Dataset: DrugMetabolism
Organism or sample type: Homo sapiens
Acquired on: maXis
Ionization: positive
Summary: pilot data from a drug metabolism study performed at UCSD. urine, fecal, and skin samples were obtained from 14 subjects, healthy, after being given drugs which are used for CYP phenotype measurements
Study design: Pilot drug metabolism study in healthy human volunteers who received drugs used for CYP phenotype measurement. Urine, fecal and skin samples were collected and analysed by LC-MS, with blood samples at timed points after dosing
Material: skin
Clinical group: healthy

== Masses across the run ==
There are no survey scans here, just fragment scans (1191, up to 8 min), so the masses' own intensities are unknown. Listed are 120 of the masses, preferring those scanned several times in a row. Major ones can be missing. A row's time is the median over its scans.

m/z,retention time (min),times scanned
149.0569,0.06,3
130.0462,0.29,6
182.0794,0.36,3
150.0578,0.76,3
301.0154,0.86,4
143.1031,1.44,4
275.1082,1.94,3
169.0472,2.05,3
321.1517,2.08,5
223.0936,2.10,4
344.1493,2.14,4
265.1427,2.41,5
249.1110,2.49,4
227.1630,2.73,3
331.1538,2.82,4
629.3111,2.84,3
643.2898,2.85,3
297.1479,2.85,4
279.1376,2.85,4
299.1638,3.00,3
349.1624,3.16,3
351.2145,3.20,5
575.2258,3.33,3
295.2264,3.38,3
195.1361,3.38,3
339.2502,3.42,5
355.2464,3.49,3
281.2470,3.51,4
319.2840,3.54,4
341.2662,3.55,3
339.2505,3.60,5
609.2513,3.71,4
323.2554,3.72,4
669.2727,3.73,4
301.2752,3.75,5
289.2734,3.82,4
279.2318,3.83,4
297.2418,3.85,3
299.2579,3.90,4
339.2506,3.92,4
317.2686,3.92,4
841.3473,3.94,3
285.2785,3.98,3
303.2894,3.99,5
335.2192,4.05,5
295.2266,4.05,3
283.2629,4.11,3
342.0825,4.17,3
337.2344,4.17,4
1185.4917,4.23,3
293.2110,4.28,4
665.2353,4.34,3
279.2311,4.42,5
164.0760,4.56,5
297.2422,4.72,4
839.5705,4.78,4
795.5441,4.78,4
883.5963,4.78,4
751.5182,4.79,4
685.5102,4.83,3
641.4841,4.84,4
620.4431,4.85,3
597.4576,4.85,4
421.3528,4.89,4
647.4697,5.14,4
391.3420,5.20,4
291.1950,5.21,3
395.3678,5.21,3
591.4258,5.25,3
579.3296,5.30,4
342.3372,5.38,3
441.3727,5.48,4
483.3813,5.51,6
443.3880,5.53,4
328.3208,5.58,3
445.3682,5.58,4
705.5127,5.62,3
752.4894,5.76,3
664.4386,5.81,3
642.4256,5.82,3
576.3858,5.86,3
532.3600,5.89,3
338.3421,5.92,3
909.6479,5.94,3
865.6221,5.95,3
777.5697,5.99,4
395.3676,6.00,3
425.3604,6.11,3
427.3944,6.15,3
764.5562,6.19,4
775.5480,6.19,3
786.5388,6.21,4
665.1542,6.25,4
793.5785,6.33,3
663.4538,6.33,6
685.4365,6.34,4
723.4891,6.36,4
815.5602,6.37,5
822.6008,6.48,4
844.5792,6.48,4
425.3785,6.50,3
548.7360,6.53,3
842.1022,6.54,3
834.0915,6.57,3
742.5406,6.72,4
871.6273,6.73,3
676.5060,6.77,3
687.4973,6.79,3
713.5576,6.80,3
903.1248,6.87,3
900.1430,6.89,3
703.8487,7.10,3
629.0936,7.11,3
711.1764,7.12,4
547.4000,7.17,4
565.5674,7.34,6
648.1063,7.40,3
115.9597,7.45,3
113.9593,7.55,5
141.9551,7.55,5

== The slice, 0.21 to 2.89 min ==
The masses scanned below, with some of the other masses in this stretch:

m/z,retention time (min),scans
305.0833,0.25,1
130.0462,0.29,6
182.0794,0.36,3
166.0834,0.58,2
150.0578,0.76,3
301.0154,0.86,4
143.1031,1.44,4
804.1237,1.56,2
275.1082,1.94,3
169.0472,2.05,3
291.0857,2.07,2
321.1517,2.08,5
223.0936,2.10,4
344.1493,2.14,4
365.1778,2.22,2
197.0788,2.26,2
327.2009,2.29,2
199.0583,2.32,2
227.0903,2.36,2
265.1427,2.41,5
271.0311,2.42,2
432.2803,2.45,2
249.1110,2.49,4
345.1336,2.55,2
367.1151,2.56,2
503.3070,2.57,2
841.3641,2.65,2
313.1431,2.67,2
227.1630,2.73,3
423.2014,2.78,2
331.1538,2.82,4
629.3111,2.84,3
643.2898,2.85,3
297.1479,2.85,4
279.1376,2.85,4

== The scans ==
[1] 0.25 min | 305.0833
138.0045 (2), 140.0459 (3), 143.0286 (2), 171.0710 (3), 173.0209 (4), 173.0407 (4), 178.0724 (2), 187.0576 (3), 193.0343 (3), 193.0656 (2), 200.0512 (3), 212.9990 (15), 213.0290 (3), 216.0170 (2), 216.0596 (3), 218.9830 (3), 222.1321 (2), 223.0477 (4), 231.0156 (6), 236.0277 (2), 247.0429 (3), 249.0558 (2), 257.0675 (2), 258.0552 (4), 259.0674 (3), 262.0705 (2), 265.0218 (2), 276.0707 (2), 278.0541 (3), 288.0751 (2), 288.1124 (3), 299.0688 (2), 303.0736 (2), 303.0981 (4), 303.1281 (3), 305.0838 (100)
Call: Precursor loses C5H8O4 to 173.0407, C6H10O5 to 143.0286. No formula scored well. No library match.

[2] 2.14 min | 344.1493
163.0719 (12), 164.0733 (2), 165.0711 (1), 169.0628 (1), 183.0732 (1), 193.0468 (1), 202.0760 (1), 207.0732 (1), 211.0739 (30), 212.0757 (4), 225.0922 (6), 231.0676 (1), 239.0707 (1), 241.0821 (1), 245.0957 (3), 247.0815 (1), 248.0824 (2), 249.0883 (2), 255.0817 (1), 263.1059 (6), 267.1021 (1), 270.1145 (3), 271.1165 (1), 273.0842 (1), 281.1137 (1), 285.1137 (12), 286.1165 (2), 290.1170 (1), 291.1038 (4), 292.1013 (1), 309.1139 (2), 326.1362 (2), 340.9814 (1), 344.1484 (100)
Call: Ion formula C19H22NO5+; adduct and structure open. Estimated probability 0.96.
Peaks: 344.1484 C19H22NO5+ precursor | 326.1362 C19H20NO4+ (H2O lost) | 309.1139 C19H17O4+ (H2O + NH3 lost) | 285.1137 C17H17O4+ (C2H5NO lost) | 267.1021 C17H15O3+ (C2H7NO2 lost) | 263.1059 C18H15O2+ | 249.0883 C17H13O2+ | 245.0957 C18H13O+ | 225.0922 C15H13O2+ (C4H9NO3 lost) | 211.0739 C14H11O2+ (C5H11NO3 lost) | 193.0468 C10H9O4+ (C9H13NO lost)

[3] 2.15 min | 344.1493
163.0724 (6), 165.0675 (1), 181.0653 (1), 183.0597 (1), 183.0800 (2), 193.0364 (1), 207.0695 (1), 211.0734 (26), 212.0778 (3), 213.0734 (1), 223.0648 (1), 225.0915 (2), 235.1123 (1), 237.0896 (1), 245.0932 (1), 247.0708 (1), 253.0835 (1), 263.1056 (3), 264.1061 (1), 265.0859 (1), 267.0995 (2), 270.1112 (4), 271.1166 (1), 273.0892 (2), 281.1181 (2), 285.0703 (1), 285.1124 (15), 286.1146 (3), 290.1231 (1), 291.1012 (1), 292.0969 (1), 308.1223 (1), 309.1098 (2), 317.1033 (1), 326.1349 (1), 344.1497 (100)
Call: Ion C19H22NO5+, likely [M+H]+ of C19H21NO5; structure open. Estimated probability 0.91.
Peaks: 344.1497 C19H22NO5+ precursor | 326.1349 C19H20NO4+ (H2O lost) | 309.1098 C19H17O4+ (H2O + NH3 lost) | 291.1012 C19H15O3+ (2 H2O + NH3 lost) | 285.1124 C17H17O4+ (C2H5NO lost) | 281.1181 C18H17O3+ (CH5NO2 lost) | 273.0892 C19H13O2+ | 270.1112 C16H16NO3+ (C3H6O2 lost) | 267.0995 C17H15O3+ (C2H7NO2 lost) | 263.1056 C18H15O2+ | 245.0932 C18H13O+ | 225.0915 C15H13O2+ (C4H9NO3 lost) | 211.0734 C14H11O2+ (C5H11NO3 lost) | 183.0800 C13H11O+ (C6H11NO4 lost)

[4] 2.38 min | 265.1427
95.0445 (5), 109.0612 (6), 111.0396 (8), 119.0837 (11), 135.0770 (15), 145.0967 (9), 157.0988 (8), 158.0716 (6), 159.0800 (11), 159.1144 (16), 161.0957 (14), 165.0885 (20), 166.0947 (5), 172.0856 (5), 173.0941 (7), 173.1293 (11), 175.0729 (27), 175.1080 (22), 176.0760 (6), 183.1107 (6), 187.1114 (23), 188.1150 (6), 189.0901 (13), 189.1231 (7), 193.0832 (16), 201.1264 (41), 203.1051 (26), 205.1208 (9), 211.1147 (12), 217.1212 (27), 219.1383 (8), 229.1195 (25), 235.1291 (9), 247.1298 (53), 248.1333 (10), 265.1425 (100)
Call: Ion formula C15H21O4+; adduct and structure open. Estimated probability 1.00.
Peaks: 265.1425 C15H21O4+ precursor | 247.1298 C15H19O3+ (H2O lost) | 229.1195 C15H17O2+ (2 H2O lost) | 219.1383 C14H19O2+ (CH2O2 lost) | 217.1212 C14H17O2+ (CH4O2 lost) | 205.1208 C13H17O2+ (C2H4O2 lost) | 203.1051 C13H15O2+ (C2H6O2 lost) | 201.1264 C14H17O+ (CH2O2 + H2O lost) | 193.0832 C11H13O3+ (C4H8O lost) | 189.0901 C12H13O2+ (C3H8O2 lost) | 187.1114 C13H15O+ (C2H6O3 lost) | 175.0729 C11H11O2+ (C4H10O2 lost) | 173.0941 C12H13O+ (C3H8O3 lost) | 165.0885 C10H13O2+ (C5H8O2 lost) | 161.0957 C11H13O+ (C4H8O3 lost) | 159.1144 C12H15+ (C3H6O4 lost) | 159.0800 C11H11O+ (C4H10O3 lost) | 157.0988 C12H13+ (C3H8O4 lost) | 119.0837 C9H11+ (C6H10O4 lost)

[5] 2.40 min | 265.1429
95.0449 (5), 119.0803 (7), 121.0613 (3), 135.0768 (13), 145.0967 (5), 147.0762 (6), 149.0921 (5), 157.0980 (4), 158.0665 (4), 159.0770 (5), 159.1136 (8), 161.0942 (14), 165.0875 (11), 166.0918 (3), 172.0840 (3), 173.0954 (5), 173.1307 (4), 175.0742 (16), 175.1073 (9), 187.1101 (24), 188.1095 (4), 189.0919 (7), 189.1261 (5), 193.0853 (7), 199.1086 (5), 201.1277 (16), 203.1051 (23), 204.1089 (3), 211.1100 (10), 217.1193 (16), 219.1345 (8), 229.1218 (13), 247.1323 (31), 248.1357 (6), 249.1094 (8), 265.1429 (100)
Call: Ion formula C15H21O4+; adduct and structure open. Estimated probability 1.00.
Peaks: 265.1429 C15H21O4+ precursor | 249.1094 C14H17O4+ (CH4 lost) | 247.1323 C15H19O3+ (H2O lost) | 229.1218 C15H17O2+ (2 H2O lost) | 217.1193 C14H17O2+ (CH4O2 lost) | 211.1100 C15H15O+ (3 H2O lost) | 203.1051 C13H15O2+ (C2H6O2 lost) | 201.1277 C14H17O+ (CH2O2 + H2O lost) | 193.0853 C11H13O3+ (C4H8O lost) | 189.1261 C13H17O+ (C2H4O3 lost) | 189.0919 C12H13O2+ (C3H8O2 lost) | 187.1101 C13H15O+ (C2H6O3 lost) | 175.0742 C11H11O2+ (C4H10O2 lost) | 173.1307 C13H17+ (C2H4O4 lost) | 173.0954 C12H13O+ (C3H8O3 lost) | 161.0942 C11H13O+ (C4H8O3 lost)

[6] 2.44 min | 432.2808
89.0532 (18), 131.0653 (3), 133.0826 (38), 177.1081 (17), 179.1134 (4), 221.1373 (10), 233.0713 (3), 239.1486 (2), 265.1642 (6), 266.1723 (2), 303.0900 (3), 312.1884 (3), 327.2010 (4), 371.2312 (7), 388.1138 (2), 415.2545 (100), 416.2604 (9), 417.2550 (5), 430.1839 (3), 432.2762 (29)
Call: Ion formula C18H42NO10+; adduct and structure open. This ion alone may not settle the call. Estimated probability 0.91.
Peaks: 432.2762 C18H42NO10+ precursor | 415.2545 C18H39O10+ (NH3 lost) | 221.1373 C10H21O5+

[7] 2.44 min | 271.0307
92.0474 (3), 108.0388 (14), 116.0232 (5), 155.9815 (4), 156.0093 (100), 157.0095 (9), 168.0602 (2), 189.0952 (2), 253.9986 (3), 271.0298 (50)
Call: Best structure, with high confidence: sulfamethizole, Cc1nnc(NS(=O)(=O)c2ccc(N)cc2)s1 (C9H10N4O2S2, [M+H]+). Estimated probability 0.92. Class: Benzene and substituted derivatives.
Structure candidates for C9H10N4O2S2 [M+H]+, most likely first: sulfamethizole, Cc1nnc(NS(=O)(=O)c2ccc(N)cc2)s1 (0.92) | something else (0.08)

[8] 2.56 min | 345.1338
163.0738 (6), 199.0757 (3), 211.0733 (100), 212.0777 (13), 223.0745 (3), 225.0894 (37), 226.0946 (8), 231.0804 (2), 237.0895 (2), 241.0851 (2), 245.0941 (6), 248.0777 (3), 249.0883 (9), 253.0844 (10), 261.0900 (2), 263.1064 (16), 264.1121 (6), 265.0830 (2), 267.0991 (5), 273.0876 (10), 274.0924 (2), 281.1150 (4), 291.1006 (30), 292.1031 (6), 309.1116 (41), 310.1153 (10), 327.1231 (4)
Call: Ion C19H21O6+, likely [M+H]+ of C19H20O6; structure open. Estimated probability 0.96.
Structure candidates for C19H20O6 [M+H]+, most likely first: carpinontriol B, O=C1CCc2ccc(O)c(c2)-c2cc(ccc2O)CC(O)C(O)C1O (0.13) | Carpinontriol A, O=C1CC(O)C(O)Cc2ccc(O)c(c2)-c2cc(ccc2O)CC1O (0.11) | O=C1CC(O)Cc2ccc(O)c(c2)-c2cc(ccc2O)CC(O)C1O (0.04) | something else (0.72)
Peaks: 327.1231 C19H19O5+ (H2O lost) | 309.1116 C19H17O4+ (2 H2O lost) | 291.1006 C19H15O3+ (3 H2O lost) | 281.1150 C18H17O3+ (CH2O2 + H2O lost) | 273.0876 C19H13O2+ | 267.0991 C17H15O3+ (C2H6O3 lost) | 263.1064 C18H15O2+ | 253.0844 C16H13O3+ (C3H8O3 lost) | 249.0883 C17H13O2+ | 245.0941 C18H13O+ | 225.0894 C15H13O2+ (C4H8O4 lost) | 211.0733 C14H11O2+ (C5H10O4 lost) | 163.0738 C10H11O2+ (C9H10O4 lost)

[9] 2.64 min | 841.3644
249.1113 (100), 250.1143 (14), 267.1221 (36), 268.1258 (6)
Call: Ion formula C44H57O16+; adduct and structure open. Estimated probability 0.94.
Peaks: 267.1221 C14H19O5+ | 249.1113 C14H17O4+

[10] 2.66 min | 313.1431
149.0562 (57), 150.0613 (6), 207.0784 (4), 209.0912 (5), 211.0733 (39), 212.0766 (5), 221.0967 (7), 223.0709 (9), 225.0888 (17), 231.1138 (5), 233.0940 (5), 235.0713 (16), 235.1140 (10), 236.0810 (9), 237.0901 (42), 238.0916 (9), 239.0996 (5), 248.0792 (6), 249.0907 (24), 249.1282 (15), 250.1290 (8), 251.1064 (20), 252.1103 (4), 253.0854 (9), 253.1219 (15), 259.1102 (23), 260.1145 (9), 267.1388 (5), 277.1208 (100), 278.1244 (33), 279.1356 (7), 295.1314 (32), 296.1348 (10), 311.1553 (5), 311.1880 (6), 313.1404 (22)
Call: Ion formula C19H21O4+; adduct and structure open. Estimated probability 1.00.
Peaks: 313.1404 C19H21O4+ precursor | 295.1314 C19H19O3+ (H2O lost) | 277.1208 C19H17O2+ (2 H2O lost) | 267.1388 C18H19O2+ (CH2O2 lost) | 259.1102 C19H15O+ (3 H2O lost) | 253.1219 C17H17O2+ (C2H4O2 lost) | 253.0854 C16H13O3+ (C3H8O lost) | 251.1064 C17H15O2+ (C2H6O2 lost) | 249.1282 C18H17O+ (CH2O2 + H2O lost) | 249.0907 C17H13O2+ | 237.0901 C16H13O2+ (C3H8O2 lost) | 233.0940 C17H13O+ | 231.1138 C18H15+ | 225.0888 C15H13O2+ (C4H8O2 lost) | 221.0967 C16H13O+ (C3H8O3 lost) | 211.0733 C14H11O2+ (C5H10O2 lost) | 207.0784 C15H11O+ (C4H10O3 lost)

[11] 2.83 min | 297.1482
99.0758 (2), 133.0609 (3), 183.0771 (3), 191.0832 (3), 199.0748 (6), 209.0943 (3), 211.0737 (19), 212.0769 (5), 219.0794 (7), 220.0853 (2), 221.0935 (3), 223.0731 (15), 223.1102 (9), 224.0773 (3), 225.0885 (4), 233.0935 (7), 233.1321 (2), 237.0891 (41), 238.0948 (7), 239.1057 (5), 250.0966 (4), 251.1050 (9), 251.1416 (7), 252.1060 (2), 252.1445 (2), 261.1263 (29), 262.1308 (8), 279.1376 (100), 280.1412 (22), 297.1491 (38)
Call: Ion formula C19H21O3+; adduct and structure open. Estimated probability 1.00.
Peaks: 297.1491 C19H21O3+ precursor | 279.1376 C19H19O2+ (H2O lost) | 261.1263 C19H17O+ (2 H2O lost) | 251.1416 C18H19O+ (CH2O2 lost) | 251.1050 C17H15O2+ (C2H6O lost) | 239.1057 C16H15O2+ (C3H6O lost) | 237.0891 C16H13O2+ (C3H8O lost) | 233.0935 C17H13O+ | 225.0885 C15H13O2+ (C4H8O lost) | 223.1102 C16H15O+ (C3H6O2 lost) | 223.0731 C15H11O2+ (C4H10O lost) | 219.0794 C16H11O+ | 211.0737 C14H11O2+ (C5H10O lost) | 199.0748 C13H11O2+ (C6H10O lost)

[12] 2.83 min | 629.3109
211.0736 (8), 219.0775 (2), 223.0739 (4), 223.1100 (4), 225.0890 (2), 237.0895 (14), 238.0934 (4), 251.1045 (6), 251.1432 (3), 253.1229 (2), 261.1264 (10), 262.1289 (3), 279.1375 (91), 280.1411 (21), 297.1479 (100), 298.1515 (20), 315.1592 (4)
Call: Ion formula C38H45O8+; adduct and structure open. Estimated probability 0.99.
Peaks: 315.1592 C19H23O4+ | 297.1479 C19H21O3+ | 279.1375 C19H19O2+ | 261.1264 C19H17O+ | 251.1045 C17H15O2+ | 237.0895 C16H13O2+ | 211.0736 C14H11O2+

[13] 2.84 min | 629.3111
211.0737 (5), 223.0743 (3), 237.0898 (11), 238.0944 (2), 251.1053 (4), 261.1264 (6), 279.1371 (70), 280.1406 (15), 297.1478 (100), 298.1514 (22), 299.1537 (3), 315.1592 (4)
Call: Ion formula C38H45O8+; adduct and structure open. Estimated probability 0.99.
Peaks: 315.1592 C19H23O4+ | 297.1478 C19H21O3+ | 279.1371 C19H19O2+ | 261.1264 C19H17O+ | 251.1053 C17H15O2+ | 237.0898 C16H13O2+ | 211.0737 C14H11O2+

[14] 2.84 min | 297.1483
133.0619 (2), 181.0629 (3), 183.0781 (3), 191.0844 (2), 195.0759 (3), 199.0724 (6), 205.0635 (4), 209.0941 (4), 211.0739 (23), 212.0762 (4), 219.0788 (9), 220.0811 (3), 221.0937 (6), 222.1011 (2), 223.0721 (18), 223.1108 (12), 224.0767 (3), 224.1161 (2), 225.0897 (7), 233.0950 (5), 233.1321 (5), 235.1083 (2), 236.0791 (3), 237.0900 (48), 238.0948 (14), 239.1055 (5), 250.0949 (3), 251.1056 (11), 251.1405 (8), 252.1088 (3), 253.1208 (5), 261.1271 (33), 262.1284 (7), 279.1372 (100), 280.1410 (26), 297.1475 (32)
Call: Ion C19H21O3+, likely [M+H]+ of C19H20O3; structure open. Estimated probability 0.96.
Peaks: 297.1475 C19H21O3+ precursor | 279.1372 C19H19O2+ (H2O lost) | 261.1271 C19H17O+ (2 H2O lost) | 253.1208 C17H17O2+ (C2H4O lost) | 251.1405 C18H19O+ (CH2O2 lost) | 251.1056 C17H15O2+ (C2H6O lost) | 239.1055 C16H15O2+ (C3H6O lost) | 237.0900 C16H13O2+ (C3H8O lost) | 233.1321 C18H17+ (CH2O2 + H2O lost) | 233.0950 C17H13O+ | 225.0897 C15H13O2+ (C4H8O lost) | 223.1108 C16H15O+ (C3H6O2 lost) | 223.0721 C15H11O2+ (C4H10O lost) | 221.0937 C16H13O+ (C3H8O2 lost) | 219.0788 C16H11O+ | 211.0739 C14H11O2+ (C5H10O lost) | 199.0724 C13H11O2+ (C6H10O lost)

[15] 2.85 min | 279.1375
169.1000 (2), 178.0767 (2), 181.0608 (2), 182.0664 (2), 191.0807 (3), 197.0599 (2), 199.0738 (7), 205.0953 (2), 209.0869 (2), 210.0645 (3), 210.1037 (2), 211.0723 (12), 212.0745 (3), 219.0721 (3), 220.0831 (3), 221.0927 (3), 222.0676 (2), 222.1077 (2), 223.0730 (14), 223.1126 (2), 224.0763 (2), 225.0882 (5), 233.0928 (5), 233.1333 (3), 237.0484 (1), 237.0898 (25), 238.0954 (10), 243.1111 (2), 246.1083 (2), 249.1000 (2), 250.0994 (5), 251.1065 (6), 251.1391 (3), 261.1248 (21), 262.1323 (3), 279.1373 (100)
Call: Elutes with scan 14, and the two masses fit one molecule, C19H20O3, as [M+H]+ there and [M+H-H2O]+ here. That would make the ion C19H19O2+.
Structure candidates for C19H18O2 [M+H]+, most likely first: Oc1ccc2cc1-c1cc(ccc1O)CCC=CC=CC2 (0.10) | something else (0.90)
Peaks: 279.1373 C19H19O2+ precursor | 261.1248 C19H17O+ (H2O lost) | 251.1065 C17H15O2+ (C2H4 lost) | 237.0898 C16H13O2+ (C3H6 lost) | 233.1333 C18H17+ (CH2O2 lost) | 233.0928 C17H13O+ (C2H6O lost) | 225.0882 C15H13O2+ (C4H6 lost) | 223.1126 C16H15O+ (C3H4O lost) | 223.0730 C15H11O2+ (C4H8 lost) | 211.0723 C14H11O2+ (C5H8 lost) | 199.0738 C13H11O2+ (C6H8 lost) | 197.0599 C13H9O2+ (C6H10 lost) | 169.1000 C13H13+ (C6H6O2 lost)

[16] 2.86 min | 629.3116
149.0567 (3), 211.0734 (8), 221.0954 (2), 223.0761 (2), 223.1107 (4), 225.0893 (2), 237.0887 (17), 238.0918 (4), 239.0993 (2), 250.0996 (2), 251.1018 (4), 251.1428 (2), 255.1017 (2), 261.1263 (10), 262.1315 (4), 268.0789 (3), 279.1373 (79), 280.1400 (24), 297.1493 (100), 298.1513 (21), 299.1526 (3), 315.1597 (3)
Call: Ion formula C38H45O8+; adduct and structure open. Estimated probability 0.99.
Peaks: 297.1493 C19H21O3+ | 279.1373 C19H19O2+ | 261.1263 C19H17O+ | 237.0887 C16H13O2+ | 211.0734 C14H11O2+

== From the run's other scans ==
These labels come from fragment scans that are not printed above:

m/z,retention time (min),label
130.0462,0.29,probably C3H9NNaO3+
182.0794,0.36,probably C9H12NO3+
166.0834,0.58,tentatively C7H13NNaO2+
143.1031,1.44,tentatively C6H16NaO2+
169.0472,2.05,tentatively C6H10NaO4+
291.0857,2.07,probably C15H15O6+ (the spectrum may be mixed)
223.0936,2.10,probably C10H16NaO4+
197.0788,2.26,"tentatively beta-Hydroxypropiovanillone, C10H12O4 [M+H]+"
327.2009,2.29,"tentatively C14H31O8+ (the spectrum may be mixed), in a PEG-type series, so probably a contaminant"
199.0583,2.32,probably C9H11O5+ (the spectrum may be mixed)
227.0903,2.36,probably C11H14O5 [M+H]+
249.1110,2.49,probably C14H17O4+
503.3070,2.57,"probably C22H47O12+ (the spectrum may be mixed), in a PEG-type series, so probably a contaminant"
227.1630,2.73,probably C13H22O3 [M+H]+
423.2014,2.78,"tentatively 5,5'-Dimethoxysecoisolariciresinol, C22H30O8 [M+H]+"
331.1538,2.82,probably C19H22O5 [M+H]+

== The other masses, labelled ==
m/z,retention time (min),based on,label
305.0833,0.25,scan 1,not assigned
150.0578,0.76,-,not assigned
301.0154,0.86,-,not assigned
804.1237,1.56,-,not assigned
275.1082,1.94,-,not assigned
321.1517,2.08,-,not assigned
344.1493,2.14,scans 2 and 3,probably C19H21NO5 [M+H]+
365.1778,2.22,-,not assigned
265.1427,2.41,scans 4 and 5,C15H21O4+
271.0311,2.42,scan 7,"sulfamethizole, C9H10N4O2S2 [M+H]+, often an added standard"
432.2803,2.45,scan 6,probably C18H42NO10+
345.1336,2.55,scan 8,probably C19H20O6 [M+H]+
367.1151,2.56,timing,probably [M+Na]+ of the molecule that gives 345.1336 (C19H20O6)
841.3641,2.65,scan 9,C44H57O16+
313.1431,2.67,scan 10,C19H21O4+
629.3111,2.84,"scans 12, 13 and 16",C38H45O8+
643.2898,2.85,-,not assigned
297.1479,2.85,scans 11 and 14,probably C19H20O3 [M+H]+
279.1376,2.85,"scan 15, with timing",probably [M+H-H2O]+ of the molecule that gives 297.1479 (C19H20O3)

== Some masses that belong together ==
- At 2.55 min, 2 masses probably come from one molecule, C19H20O6: 345.1336 [M+H]+ and 367.1151 [M+Na]+.
- At 2.85 min, 2 masses probably come from one molecule, C19H20O3: 297.1479 [M+H]+ and 279.1376 [M+H-H2O]+.